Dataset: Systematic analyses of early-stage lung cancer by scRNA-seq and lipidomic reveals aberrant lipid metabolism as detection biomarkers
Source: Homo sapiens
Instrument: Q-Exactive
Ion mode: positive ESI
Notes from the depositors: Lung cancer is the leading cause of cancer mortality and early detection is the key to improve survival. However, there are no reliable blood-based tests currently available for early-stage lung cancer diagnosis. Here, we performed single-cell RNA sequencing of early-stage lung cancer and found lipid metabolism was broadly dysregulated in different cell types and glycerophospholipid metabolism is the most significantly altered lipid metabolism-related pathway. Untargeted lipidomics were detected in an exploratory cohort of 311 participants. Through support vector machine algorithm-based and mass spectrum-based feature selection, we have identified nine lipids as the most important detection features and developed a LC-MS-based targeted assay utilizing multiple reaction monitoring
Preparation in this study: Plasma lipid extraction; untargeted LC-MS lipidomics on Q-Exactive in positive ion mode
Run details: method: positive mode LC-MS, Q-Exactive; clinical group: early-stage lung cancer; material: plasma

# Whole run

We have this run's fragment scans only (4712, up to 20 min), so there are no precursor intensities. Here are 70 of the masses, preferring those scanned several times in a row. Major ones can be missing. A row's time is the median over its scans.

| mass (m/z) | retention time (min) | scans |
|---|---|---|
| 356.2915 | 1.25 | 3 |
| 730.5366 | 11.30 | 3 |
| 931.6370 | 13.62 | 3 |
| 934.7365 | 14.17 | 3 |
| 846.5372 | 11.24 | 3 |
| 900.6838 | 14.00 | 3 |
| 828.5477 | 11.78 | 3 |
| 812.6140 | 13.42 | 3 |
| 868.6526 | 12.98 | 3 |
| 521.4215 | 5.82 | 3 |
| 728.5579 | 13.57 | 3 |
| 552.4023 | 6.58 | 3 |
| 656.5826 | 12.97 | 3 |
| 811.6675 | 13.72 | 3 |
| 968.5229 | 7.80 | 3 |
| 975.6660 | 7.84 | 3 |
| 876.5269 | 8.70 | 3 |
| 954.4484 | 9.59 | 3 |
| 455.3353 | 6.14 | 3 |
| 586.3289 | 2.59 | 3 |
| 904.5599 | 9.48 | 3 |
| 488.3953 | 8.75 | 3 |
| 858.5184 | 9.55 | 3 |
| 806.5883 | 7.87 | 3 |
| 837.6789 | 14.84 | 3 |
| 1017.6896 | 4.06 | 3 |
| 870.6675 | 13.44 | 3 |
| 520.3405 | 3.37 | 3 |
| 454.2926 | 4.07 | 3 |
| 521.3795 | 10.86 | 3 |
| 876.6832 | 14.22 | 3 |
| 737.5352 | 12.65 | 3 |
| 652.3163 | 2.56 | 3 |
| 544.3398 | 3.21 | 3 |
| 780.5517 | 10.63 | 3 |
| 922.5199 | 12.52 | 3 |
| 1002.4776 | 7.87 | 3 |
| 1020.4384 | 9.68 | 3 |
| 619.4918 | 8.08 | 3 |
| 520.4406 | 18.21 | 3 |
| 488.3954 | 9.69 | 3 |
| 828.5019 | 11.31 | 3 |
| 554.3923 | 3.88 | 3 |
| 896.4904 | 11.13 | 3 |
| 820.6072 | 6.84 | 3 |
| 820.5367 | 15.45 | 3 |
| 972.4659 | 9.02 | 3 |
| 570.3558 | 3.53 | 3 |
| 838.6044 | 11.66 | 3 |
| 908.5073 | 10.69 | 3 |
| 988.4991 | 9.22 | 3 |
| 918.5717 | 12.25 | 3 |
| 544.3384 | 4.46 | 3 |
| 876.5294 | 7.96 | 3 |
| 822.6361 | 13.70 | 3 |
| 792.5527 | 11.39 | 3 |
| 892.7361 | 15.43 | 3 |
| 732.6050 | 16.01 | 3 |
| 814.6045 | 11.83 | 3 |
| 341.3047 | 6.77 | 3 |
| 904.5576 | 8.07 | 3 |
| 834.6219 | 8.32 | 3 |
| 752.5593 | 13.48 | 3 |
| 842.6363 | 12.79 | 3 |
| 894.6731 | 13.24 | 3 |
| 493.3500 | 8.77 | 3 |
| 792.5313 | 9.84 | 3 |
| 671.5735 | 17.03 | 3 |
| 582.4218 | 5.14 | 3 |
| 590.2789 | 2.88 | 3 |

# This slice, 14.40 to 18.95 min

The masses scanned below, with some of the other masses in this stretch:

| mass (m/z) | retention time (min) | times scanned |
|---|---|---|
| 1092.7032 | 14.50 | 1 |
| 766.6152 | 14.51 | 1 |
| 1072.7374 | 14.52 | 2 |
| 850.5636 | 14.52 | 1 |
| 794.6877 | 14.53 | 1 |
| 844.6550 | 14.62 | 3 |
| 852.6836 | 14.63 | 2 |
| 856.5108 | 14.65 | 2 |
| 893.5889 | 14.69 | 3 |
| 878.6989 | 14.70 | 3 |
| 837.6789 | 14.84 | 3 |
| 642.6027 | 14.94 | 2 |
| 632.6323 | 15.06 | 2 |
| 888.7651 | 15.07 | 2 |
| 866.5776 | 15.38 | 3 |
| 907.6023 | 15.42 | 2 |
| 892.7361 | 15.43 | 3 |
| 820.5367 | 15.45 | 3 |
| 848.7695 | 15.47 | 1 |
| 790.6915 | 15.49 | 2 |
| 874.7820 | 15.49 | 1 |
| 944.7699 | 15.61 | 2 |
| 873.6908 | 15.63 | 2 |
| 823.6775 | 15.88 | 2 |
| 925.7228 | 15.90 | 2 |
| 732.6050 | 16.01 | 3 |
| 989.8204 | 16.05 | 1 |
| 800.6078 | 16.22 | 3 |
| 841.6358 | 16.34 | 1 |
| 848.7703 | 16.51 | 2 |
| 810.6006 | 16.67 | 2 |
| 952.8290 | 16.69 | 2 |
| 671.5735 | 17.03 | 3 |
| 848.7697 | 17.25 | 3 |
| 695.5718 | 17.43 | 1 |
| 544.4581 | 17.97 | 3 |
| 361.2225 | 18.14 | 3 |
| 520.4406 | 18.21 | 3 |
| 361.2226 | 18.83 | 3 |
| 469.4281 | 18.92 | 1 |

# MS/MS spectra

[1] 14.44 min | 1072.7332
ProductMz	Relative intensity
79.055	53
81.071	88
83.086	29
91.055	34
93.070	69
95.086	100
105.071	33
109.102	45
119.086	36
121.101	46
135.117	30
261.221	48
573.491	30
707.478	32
Fragments with one fitting formula: 121.101 C9H13+, 95.086 C7H11+, 93.070 C7H9+, 81.071 C6H9+, 79.055 C6H7+. No formula scored well. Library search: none.

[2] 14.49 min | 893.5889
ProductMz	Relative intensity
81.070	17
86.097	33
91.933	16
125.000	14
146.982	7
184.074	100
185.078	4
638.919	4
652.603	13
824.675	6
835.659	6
Fragments with one fitting formula: 86.097 C5H12N+, 81.070 C6H9+. No formula scored well. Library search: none.

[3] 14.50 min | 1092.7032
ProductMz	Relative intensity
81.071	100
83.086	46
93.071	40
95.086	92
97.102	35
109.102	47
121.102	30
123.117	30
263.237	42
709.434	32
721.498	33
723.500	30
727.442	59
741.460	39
Fragments with one fitting formula: 109.102 C8H13+, 95.086 C7H11+, 93.071 C7H9+, 83.086 C6H11+, 81.071 C6H9+. No formula scored well. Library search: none.

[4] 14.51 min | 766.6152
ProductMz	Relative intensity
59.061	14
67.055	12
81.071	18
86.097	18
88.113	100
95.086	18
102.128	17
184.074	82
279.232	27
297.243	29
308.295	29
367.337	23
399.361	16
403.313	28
Fragments with one fitting formula: 102.128 C6H16N+, 95.086 C7H11+, 88.113 C5H14N+, 86.097 C5H12N+, 81.071 C6H9+. No formula scored well. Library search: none.

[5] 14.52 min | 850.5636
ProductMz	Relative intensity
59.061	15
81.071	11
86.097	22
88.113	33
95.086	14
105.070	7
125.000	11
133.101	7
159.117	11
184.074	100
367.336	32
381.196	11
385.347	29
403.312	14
Fragments with one fitting formula: 95.086 C7H11+, 88.113 C5H14N+, 86.097 C5H12N+, 81.071 C6H9+, 59.061 C2H7N2+. No formula scored well. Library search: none.

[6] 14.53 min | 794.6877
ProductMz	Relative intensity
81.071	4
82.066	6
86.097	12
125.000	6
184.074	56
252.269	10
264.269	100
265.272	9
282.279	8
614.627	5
Fragments with one fitting formula: 86.097 C5H12N+, 82.066 C5H8N+. No formula scored well. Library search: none.

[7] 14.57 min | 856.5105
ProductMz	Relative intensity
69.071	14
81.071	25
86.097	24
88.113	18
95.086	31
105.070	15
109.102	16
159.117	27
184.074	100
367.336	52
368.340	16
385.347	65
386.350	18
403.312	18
Fragments with one fitting formula: 109.102 C8H13+, 95.086 C7H11+, 88.113 C5H14N+, 86.097 C5H12N+, 81.071 C6H9+. No formula scored well. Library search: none.

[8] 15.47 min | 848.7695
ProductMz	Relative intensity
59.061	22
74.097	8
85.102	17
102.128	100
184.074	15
Ion formula C53H102NO6+; adduct and structure open. (p = 0.93) Likely class: Glycerolipids. This scan alone may not settle the call.

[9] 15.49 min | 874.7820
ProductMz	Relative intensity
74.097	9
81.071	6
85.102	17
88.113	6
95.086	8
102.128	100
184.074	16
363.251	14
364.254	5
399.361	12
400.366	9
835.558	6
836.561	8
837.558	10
Best ion formula, uncertain: C55H104NO6+. (p = 0.87) Likely class: Glycerolipids. This scan alone may not settle the call.

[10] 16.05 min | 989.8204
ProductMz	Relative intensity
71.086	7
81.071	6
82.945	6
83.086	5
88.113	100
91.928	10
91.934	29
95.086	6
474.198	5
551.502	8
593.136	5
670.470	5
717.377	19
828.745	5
Fragments with one fitting formula: 95.086 C7H11+, 88.113 C5H14N+, 81.071 C6H9+, 71.086 C5H11+. No formula scored well. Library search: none.

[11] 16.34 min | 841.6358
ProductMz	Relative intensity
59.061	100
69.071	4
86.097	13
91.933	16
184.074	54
Fragments with one fitting formula: 86.097 C5H12N+, 59.061 C2H7N2+. No formula scored well. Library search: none.

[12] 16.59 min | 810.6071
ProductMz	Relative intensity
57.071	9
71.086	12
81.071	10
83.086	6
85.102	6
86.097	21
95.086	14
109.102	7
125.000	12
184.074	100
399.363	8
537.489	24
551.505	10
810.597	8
Best ion formula, uncertain: C46H85NO8P+. This scan alone may not settle the call. (p = 0.74)

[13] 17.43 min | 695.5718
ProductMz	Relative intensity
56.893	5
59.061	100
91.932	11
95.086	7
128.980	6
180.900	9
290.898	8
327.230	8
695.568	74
Fragments with one fitting formula: 95.086 C7H11+, 59.061 C2H7N2+. No formula scored well. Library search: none.

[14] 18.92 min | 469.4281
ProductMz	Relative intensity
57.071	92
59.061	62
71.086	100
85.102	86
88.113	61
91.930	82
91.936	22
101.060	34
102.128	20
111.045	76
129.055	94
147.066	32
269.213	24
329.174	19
Fragments with one fitting formula: 88.113 C5H14N+, 85.102 C6H13+, 71.086 C5H11+, 59.061 C2H7N2+, 57.071 C4H9+. No formula scored well. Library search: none.

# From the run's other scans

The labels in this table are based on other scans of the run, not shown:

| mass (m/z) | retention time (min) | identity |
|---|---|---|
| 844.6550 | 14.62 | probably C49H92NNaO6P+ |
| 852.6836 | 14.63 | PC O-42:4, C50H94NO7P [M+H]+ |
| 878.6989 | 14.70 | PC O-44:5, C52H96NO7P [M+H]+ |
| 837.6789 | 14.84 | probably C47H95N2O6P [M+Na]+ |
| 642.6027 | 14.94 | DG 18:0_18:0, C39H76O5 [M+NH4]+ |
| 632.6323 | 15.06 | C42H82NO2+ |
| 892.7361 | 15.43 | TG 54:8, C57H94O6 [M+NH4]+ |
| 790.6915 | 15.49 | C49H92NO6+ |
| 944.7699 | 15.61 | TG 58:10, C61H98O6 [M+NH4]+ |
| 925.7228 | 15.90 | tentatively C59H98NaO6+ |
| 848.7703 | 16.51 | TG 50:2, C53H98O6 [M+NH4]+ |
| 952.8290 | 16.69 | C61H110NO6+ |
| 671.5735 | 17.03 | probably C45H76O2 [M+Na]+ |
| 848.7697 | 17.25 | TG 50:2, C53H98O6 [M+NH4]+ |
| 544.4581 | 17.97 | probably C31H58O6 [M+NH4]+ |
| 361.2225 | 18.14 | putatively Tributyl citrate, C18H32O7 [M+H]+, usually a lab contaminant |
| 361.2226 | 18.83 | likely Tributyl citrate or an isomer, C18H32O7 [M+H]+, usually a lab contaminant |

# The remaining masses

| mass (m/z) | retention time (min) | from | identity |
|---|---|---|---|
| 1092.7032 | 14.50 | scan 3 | unassigned |
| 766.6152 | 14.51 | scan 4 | unassigned |
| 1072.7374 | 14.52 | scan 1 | unassigned |
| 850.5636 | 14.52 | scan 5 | unassigned |
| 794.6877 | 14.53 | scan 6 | unassigned |
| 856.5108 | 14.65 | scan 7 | unassigned |
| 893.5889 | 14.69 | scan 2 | unassigned |
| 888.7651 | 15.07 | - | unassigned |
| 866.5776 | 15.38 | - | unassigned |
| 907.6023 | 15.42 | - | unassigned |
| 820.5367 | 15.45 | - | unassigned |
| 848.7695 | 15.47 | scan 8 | probably C53H102NO6+ |
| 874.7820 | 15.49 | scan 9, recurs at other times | tentatively C55H104NO6+ (perhaps background, or a peak's tail) |
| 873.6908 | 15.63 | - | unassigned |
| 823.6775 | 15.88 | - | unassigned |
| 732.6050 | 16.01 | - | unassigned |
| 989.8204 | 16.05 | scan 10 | unassigned |
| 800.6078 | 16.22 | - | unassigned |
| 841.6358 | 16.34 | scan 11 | unassigned |
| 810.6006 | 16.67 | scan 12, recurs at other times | tentatively C46H85NO8P+ (perhaps background, or a peak's tail) |
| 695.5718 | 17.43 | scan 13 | unassigned |
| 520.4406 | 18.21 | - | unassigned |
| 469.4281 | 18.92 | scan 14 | unassigned |